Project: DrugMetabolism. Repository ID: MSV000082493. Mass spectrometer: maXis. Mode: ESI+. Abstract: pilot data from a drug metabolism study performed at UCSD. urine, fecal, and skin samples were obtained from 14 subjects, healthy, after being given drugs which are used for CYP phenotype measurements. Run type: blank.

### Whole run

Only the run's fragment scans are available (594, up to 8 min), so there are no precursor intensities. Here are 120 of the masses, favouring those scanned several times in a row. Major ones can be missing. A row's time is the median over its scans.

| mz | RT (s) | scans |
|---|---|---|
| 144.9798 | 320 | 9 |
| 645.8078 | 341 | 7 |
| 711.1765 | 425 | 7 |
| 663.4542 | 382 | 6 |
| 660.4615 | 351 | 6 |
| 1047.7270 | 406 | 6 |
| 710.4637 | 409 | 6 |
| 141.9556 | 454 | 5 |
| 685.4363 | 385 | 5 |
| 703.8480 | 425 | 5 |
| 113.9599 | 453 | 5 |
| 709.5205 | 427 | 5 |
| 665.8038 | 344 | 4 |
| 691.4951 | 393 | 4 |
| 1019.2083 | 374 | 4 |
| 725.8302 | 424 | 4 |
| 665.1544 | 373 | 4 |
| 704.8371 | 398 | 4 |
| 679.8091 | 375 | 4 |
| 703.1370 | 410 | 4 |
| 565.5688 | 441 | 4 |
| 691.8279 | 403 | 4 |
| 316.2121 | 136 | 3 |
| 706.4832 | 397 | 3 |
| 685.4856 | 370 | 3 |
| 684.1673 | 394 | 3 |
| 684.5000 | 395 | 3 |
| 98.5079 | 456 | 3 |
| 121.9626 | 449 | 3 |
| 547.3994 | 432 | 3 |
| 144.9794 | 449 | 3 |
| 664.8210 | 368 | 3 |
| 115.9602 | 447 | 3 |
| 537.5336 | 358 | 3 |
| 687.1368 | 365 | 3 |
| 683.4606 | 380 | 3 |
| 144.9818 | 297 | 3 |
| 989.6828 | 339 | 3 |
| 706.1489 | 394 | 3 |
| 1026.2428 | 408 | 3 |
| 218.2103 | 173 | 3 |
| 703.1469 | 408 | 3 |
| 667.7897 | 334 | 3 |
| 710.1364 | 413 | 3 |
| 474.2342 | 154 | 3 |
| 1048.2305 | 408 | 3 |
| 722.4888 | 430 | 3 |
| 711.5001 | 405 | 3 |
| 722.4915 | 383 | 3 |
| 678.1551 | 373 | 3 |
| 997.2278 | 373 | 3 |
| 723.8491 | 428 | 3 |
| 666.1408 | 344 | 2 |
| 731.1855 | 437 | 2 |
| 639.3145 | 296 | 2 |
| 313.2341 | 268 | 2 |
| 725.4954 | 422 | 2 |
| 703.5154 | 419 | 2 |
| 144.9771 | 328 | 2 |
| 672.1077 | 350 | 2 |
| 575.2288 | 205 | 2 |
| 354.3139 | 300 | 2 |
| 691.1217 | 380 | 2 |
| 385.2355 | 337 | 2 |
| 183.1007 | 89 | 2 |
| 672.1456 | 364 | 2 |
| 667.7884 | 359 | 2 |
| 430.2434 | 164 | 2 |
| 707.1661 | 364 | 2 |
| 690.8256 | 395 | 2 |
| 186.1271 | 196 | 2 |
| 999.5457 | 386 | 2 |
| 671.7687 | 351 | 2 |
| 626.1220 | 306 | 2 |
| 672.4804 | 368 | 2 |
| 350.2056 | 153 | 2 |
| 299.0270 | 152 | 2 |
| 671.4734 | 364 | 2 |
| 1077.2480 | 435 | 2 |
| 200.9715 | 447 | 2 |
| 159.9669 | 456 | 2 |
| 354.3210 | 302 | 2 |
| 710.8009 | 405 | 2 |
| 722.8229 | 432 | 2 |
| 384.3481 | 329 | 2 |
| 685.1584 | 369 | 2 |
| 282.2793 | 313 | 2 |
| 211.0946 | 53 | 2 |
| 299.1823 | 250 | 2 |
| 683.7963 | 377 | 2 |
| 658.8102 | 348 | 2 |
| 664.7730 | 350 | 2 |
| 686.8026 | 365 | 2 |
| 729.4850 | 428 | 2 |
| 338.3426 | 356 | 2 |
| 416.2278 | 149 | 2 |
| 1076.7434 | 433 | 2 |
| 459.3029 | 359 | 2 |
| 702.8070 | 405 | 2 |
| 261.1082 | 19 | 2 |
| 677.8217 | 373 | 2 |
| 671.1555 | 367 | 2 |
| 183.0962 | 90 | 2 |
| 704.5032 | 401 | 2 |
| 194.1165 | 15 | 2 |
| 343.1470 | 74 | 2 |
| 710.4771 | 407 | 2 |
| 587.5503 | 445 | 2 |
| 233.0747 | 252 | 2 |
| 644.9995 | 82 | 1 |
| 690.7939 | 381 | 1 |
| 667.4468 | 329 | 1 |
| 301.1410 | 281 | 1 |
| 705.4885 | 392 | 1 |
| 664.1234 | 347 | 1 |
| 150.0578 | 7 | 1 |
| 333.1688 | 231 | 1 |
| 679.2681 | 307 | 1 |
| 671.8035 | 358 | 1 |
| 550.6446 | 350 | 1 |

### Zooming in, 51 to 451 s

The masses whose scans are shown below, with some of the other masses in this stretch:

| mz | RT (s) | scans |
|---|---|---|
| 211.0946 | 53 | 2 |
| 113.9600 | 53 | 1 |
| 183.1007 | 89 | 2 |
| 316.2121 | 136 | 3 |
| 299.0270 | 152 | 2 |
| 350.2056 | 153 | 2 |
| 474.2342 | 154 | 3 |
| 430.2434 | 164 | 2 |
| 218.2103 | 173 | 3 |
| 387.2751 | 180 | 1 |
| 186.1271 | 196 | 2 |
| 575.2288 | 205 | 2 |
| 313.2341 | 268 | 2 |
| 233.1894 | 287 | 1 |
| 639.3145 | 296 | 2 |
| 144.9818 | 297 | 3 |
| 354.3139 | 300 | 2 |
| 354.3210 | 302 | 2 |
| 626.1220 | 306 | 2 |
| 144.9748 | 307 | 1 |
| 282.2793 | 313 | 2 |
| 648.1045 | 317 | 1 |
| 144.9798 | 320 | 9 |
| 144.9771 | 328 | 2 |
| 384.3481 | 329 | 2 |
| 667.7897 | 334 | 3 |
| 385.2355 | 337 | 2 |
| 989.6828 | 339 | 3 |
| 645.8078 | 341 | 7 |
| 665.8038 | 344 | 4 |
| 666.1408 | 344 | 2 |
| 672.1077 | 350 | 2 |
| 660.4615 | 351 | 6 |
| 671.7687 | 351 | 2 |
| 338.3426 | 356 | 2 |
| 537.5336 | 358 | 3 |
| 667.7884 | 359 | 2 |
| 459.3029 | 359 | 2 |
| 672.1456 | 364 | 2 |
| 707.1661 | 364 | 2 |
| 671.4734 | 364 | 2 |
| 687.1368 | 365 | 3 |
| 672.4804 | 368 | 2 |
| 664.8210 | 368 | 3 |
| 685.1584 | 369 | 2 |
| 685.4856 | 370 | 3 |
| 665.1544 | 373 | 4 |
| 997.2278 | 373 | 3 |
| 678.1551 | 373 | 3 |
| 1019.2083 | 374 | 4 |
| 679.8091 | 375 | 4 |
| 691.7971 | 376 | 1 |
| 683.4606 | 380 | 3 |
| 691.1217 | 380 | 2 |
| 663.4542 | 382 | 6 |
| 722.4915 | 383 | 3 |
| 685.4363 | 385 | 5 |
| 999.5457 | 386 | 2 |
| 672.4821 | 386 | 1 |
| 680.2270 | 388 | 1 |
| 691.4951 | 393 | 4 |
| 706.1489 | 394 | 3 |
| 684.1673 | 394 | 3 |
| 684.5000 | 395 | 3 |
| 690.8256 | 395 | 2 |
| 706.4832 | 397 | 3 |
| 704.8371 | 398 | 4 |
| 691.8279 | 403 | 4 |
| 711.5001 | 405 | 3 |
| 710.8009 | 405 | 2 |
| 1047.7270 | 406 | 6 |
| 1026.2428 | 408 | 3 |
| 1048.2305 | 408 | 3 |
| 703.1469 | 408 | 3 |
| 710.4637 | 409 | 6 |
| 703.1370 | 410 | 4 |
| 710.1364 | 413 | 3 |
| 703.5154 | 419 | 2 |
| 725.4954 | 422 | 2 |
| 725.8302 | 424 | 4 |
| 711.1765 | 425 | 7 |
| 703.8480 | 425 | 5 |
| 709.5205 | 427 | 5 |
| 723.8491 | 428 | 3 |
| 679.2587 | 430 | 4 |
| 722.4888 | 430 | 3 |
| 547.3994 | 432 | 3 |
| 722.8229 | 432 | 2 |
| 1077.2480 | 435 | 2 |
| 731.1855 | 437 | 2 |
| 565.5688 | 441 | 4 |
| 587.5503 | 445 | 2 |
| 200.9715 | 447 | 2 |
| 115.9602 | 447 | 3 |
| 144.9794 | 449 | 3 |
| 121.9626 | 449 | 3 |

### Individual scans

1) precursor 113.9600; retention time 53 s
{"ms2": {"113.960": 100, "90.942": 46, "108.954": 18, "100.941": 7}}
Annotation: Reads as inorganic or metal-containing ion.

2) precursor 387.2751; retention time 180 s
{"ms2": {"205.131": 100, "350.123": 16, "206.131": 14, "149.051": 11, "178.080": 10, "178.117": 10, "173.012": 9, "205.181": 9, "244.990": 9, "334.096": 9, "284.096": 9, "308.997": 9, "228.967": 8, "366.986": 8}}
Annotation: Best ion formula, uncertain: C20H36N4NaO2+. A better scan would help confirm this.

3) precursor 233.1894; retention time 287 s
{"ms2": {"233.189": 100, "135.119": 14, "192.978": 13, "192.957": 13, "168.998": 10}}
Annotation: Best ion formula, uncertain: C16H25O+.

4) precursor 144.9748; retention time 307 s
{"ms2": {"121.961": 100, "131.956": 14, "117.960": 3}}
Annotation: Reads as inorganic or metal-containing ion. A better scan would help confirm this.

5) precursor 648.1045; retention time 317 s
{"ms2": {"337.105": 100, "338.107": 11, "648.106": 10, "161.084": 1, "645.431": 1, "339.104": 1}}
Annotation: Ranked ion formulas (unconfirmed): C24H26NO20+ 0.09.

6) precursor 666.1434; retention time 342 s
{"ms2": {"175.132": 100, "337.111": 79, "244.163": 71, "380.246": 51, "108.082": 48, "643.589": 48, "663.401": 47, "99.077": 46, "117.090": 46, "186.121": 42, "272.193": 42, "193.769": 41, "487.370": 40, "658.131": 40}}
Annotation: Best ion formula, uncertain: C27H33KNO16+. Another ion of the same compound would help confirm this. Some main peaks are unassigned, so the spectrum may be mixed.

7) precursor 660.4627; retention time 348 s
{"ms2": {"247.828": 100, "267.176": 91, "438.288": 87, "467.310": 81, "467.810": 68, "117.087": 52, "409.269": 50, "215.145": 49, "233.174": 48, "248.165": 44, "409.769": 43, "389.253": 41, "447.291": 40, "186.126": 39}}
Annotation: No confident match or formula.

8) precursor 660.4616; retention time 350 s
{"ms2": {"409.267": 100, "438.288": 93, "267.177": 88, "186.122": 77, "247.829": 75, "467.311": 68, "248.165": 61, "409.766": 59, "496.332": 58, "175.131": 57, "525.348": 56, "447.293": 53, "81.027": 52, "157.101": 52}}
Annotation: Fragments with one fitting formula: 157.101 C12H13+.

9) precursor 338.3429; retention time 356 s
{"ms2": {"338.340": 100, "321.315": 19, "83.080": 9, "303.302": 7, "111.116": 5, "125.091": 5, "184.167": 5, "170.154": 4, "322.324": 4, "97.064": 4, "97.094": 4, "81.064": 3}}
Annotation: Losses from the precursor: NH3 to 321.315, H2O + NH3 to 303.302. Tentatively the lipid FA 22:1 amide (C22H43NO, [M+H]+).

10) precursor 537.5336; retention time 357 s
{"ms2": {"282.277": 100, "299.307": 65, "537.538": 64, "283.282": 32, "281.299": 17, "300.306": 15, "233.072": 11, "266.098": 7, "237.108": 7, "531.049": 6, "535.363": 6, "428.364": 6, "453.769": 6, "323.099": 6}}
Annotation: Tentatively N-[2-(hexadecanoylamino)ethyl]hexadecanamide, CCCCCCCCCCCCCCCC(=O)NCCNC(=O)CCCCCCCCCCCCCCC or a related isomer (C34H68N2O2, [M+H]+). A better scan would help confirm this.

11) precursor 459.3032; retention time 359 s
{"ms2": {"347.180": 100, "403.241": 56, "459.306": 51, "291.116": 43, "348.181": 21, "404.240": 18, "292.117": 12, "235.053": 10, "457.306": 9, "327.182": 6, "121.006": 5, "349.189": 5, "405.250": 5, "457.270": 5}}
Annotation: Losses from the precursor: C4H8 to 403.241. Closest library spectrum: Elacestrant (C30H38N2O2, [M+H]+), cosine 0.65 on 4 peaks; too weak to name it.

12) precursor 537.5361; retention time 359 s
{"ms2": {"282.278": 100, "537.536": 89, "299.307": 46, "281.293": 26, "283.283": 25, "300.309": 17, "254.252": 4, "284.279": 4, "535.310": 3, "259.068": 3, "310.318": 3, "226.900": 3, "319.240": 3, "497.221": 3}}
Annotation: Tentatively N-[2-(hexadecanoylamino)ethyl]hexadecanamide, CCCCCCCCCCCCCCCC(=O)NCCNC(=O)CCCCCCCCCCCCCCC or a related isomer (C34H68N2O2, [M+H]+). A better scan would help confirm this.

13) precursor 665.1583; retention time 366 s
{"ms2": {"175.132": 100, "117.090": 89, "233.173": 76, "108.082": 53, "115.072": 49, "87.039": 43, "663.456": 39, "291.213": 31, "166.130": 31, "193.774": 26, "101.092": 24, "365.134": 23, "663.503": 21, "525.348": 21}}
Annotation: Fragments with one fitting formula: 108.082 C7H10N+.

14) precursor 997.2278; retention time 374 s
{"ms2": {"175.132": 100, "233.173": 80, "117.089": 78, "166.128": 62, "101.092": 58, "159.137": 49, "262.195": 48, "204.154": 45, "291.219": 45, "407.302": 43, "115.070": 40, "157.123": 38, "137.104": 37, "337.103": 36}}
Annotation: Fragments with one fitting formula: 157.123 C9H17O2+.

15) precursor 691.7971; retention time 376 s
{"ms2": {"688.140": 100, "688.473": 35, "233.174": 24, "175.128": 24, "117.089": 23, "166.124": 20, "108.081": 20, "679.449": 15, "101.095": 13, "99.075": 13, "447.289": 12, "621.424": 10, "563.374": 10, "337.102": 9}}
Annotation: Fragments with one fitting formula: 166.124 C10H16NO+, 108.081 C7H10N+.

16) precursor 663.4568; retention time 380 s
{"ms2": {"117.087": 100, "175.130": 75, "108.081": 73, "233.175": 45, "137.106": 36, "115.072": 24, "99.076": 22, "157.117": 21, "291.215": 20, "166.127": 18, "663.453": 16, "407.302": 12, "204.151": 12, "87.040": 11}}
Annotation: The ion is C42H64O4P+. A better scan would help confirm this. Some main peaks are unassigned, so the spectrum may be mixed.

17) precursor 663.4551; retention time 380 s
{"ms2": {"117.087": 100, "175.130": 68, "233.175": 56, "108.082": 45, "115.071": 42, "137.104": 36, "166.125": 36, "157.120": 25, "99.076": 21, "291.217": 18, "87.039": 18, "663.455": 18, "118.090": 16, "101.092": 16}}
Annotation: The ion is C42H64O4P+. A better scan would help confirm this. Some main peaks are unassigned, so the spectrum may be mixed.

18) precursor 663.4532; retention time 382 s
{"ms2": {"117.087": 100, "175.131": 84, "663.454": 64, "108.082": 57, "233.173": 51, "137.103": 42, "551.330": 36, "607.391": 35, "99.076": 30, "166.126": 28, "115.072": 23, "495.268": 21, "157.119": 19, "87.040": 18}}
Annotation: Losses from the precursor: C4H8 to 607.391. The ion is C42H64O4P+. A better scan would help confirm this. Some main peaks are unassigned, so the spectrum may be mixed.

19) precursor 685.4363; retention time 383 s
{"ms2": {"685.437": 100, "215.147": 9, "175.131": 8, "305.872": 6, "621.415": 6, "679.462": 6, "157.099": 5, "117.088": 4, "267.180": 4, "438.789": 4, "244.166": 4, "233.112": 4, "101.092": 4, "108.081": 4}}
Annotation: Losses from the precursor: CH2O2 + H2O to 621.415. The ion is C42H63NaO4P+. Another ion of the same compound would help confirm this.

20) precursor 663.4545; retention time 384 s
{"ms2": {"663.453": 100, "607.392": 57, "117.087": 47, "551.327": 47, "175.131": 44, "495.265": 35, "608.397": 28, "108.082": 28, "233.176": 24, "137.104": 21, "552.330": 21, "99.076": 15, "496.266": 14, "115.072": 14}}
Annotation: Losses from the precursor: C4H8 to 607.392. The ion is C42H64O4P+. A better scan would help confirm this.

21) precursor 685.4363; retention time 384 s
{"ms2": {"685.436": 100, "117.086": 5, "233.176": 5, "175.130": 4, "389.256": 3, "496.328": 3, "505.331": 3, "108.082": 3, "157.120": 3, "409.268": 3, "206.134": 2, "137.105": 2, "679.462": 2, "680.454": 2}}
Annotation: The ion is C42H63NaO4P+. Another ion of the same compound would help confirm this.

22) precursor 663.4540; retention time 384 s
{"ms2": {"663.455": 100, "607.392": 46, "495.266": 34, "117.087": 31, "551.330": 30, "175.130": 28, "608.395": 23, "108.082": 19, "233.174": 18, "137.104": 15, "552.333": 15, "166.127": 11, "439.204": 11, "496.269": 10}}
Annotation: Losses from the precursor: C4H8 to 607.392. [M+H]+ of C42H63O4P; best candidate, uncertain: Tris(2,4-di-tert-butylphenyl)phosphate, CC(C)(C)c1ccc(OP(=O)(Oc2ccc(C(C)(C)C)cc2C(C)(C)C)Oc2ccc(C(C)(C)C)cc2C(C)(C)C)c(C(C)(C)C)c1.

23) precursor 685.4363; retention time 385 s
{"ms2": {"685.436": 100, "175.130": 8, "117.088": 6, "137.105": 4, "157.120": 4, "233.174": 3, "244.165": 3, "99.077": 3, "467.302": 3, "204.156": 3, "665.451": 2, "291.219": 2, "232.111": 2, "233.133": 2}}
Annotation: Elutes with scan 22, and the two masses fit one molecule, C42H63O4P, as [M+H]+ there and [M+Na]+ here. So this ion is probably C42H63NaO4P+.

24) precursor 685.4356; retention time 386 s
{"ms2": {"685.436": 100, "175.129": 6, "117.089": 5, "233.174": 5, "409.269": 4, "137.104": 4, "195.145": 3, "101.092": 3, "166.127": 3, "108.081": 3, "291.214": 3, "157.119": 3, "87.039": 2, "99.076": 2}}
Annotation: Appears at about the same time as scan 22, and together they fit one molecule, C42H63O4P, as [M+H]+ there and [M+Na]+ here. The ion is then C42H63NaO4P+.

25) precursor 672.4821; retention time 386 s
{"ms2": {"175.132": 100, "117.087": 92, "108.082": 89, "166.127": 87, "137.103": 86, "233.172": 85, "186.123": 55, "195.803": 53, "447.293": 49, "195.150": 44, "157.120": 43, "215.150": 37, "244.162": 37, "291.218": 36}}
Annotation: Fragments with one fitting formula: 108.082 C7H10N+.

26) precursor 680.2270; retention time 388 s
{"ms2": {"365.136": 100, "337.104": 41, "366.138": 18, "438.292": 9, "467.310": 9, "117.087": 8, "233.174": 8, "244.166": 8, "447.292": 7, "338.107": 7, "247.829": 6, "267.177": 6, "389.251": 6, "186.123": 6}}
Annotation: No annotation.

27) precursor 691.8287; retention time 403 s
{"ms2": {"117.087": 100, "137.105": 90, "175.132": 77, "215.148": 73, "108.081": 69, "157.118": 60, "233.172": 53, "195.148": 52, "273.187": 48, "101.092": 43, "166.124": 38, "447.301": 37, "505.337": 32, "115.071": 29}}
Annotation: Fragments with one fitting formula: 166.124 C10H16NO+, 108.081 C7H10N+.

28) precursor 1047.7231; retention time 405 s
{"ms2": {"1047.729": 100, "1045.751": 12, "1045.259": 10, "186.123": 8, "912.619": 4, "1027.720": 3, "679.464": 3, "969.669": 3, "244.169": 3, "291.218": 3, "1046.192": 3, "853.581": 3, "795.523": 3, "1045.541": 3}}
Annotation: Losses from the precursor: HF to 1027.720, C6H6 to 969.669.

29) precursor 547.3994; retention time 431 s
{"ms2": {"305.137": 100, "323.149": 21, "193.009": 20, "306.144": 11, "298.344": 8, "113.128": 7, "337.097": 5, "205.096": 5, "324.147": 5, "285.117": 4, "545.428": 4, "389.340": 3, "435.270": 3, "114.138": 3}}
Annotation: C33H55O6+; most likely C33H54O6 as [M+H]+. No structure assigned.

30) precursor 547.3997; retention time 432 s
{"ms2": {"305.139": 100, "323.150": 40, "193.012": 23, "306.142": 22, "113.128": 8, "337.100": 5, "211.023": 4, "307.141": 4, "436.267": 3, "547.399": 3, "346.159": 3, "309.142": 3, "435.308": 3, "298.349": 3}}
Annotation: C33H55O6+; most likely C33H54O6 as [M+H]+. No structure assigned. Likely class: Benzene and substituted derivatives.

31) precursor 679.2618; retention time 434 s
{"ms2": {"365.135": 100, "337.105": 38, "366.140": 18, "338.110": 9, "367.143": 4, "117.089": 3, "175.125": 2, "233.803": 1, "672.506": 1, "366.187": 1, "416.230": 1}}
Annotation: Ranked ion formulas (unconfirmed): C33H43O15+ 0.28.

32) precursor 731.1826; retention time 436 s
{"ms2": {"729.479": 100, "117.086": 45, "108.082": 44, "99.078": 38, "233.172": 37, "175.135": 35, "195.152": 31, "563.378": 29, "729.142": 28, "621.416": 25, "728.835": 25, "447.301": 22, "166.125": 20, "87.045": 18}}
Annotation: Fragments with one fitting formula: 108.082 C7H10N+, 87.045 C4H7O2+.

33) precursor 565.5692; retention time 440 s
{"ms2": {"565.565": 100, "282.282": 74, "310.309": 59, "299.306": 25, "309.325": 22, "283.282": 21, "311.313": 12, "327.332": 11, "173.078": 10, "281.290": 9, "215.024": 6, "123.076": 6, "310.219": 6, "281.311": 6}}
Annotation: The ion is C36H73N2O2+. A better scan would help confirm this.

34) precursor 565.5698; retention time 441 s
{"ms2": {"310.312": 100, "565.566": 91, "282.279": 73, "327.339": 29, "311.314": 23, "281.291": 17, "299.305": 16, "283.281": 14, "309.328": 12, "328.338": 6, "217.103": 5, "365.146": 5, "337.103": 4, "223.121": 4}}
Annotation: [M+H]+ of C36H72N2O2; probably N-[2-(hexadecanoylamino)ethyl]octadecanamide, CCCCCCCCCCCCCCCCCC(=O)NCCNC(=O)CCCCCCCCCCCCCCC or a near isomer.

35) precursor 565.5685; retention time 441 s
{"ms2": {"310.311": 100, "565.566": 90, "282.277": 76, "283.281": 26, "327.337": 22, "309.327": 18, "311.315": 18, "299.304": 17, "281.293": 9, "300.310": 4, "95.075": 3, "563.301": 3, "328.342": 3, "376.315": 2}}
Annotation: [M+H]+ of C36H72N2O2; probably N-[2-(hexadecanoylamino)ethyl]octadecanamide, CCCCCCCCCCCCCCCCCC(=O)NCCNC(=O)CCCCCCCCCCCCCCC or a near isomer.

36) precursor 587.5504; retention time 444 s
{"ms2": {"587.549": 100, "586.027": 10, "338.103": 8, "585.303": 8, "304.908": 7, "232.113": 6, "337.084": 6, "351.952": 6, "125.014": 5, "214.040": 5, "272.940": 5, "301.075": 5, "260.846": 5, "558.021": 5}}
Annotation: Appears at about the same time as scan 34, and together they fit one molecule, C36H72N2O2, as [M+H]+ there and [M+Na]+ here. The ion is then C36H72N2NaO2+.

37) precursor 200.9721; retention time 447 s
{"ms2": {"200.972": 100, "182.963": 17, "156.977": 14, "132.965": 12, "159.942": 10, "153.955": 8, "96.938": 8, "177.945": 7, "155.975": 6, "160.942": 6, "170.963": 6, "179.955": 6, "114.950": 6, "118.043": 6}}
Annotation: Reads as inorganic or metal-containing ion. A better scan would help confirm this.

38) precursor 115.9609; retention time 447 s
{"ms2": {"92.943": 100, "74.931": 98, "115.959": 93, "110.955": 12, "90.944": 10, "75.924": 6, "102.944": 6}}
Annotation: Reads as inorganic or metal-containing ion.

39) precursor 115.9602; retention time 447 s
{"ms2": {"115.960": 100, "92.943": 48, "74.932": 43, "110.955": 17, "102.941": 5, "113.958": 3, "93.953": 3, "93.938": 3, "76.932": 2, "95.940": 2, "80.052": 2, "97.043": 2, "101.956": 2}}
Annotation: Reads as inorganic or metal-containing ion.

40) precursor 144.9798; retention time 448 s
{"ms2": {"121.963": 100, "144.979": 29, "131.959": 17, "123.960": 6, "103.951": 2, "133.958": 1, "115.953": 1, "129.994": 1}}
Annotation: Reads as inorganic or metal-containing ion. A better scan would help confirm this.

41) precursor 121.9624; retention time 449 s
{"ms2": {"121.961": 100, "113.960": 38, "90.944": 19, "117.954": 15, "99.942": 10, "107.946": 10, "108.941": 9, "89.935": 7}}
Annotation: Reads as inorganic or metal-containing ion.

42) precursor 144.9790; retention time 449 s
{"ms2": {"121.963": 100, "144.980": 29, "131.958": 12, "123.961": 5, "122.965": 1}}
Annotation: Reads as inorganic or metal-containing ion. A better scan would help confirm this.

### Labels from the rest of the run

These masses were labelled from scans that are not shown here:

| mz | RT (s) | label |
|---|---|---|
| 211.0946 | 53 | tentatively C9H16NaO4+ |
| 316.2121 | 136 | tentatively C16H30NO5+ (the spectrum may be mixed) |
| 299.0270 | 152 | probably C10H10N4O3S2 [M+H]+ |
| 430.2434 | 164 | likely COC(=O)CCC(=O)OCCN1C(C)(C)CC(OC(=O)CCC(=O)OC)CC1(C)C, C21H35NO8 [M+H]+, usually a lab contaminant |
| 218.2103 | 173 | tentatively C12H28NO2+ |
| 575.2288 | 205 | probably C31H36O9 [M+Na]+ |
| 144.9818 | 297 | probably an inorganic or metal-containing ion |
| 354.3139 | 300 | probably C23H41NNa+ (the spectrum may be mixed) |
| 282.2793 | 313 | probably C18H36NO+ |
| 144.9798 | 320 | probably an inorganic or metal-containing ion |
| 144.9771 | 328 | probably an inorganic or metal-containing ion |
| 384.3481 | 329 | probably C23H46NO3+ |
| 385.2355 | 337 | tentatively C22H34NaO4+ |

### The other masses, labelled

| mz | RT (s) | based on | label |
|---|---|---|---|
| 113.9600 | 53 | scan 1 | probably an inorganic or metal-containing ion |
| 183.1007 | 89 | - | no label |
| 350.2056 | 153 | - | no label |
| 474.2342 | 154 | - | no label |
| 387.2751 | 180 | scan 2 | tentatively C20H36N4NaO2+ |
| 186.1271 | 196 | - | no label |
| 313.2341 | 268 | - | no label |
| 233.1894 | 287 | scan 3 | tentatively C16H25O+ |
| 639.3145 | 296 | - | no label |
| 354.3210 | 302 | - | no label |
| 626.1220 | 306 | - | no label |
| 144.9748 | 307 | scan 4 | probably an inorganic or metal-containing ion |
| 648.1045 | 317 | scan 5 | no label |
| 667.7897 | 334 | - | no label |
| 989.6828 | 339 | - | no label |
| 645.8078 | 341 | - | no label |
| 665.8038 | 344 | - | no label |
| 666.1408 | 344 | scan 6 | tentatively C27H33KNO16+ (the spectrum may be mixed) |
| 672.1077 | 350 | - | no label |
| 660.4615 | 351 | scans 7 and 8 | no label |
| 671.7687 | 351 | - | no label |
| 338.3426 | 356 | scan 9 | tentatively FA 22:1 amide, C22H43NO [M+H]+, usually a lab contaminant |
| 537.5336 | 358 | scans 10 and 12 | tentatively N-[2-(hexadecanoylamino)ethyl]hexadecanamide or an isomer, C34H68N2O2 [M+H]+, usually a lab contaminant |
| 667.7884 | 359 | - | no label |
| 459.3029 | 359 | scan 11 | no label |
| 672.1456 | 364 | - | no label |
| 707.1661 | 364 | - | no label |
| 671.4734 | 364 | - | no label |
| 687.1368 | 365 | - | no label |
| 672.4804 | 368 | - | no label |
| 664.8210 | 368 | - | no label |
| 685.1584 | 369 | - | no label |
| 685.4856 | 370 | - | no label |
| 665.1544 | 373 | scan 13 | no label |
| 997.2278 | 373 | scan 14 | no label |
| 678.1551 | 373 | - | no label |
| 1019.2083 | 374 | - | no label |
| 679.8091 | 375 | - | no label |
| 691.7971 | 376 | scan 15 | no label |
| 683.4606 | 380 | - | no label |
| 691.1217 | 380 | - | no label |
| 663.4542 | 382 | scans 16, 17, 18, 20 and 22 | tentatively Tris(2,4-di-tert-butylphenyl)phosphate, C42H63O4P [M+H]+, usually a lab contaminant |
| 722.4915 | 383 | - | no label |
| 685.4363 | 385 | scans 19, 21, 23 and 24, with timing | probably [M+Na]+ of the molecule that gives 663.4542 (tentatively Tris(2,4-di-tert-butylphenyl)phosphate), usually a lab contaminant |
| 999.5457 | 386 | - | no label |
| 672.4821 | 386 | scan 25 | no label |
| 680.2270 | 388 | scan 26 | no label |
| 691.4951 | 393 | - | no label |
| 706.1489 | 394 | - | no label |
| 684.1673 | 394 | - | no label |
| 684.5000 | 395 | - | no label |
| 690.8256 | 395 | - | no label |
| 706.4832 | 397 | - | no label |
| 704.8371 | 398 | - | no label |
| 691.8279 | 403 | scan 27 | no label |
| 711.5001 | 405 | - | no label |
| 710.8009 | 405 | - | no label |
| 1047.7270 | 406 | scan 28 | no label |
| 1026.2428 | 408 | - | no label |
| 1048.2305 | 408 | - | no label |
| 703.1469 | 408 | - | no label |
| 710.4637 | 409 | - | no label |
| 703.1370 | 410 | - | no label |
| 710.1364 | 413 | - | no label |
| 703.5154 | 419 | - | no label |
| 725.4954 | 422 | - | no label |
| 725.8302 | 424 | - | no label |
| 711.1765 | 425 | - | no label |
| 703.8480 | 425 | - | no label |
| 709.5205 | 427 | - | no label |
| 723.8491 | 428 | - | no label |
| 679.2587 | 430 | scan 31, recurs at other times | no label (perhaps background, or a peak's tail) |
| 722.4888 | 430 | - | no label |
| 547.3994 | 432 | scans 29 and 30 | probably C33H54O6 [M+H]+ |
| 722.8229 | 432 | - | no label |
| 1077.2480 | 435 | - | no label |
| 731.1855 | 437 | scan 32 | no label |
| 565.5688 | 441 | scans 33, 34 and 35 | likely N-[2-(hexadecanoylamino)ethyl]octadecanamide or an isomer, C36H72N2O2 [M+H]+, usually a lab contaminant |
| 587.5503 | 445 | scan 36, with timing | probably [M+Na]+ of the molecule that gives 565.5688 (likely N-[2-(hexadecanoylamino)ethyl]octadecanamide or an isomer), usually a lab contaminant |
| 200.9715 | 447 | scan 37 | probably an inorganic or metal-containing ion |
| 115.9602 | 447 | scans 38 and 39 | probably an inorganic or metal-containing ion |
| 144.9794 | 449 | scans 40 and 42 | probably an inorganic or metal-containing ion |
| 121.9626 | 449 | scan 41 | probably an inorganic or metal-containing ion |

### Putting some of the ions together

- At 382 s, 2 masses probably come from one molecule, tentatively Tris(2,4-di-tert-butylphenyl)phosphate (C42H63O4P), usually a lab contaminant: 663.4542 [M+H]+ and 685.4363 [M+Na]+.
- At 441 s, 2 masses probably come from one molecule, likely N-[2-(hexadecanoylamino)ethyl]octadecanamide or an isomer (C36H72N2O2), usually a lab contaminant: 565.5688 [M+H]+ and 587.5503 [M+Na]+.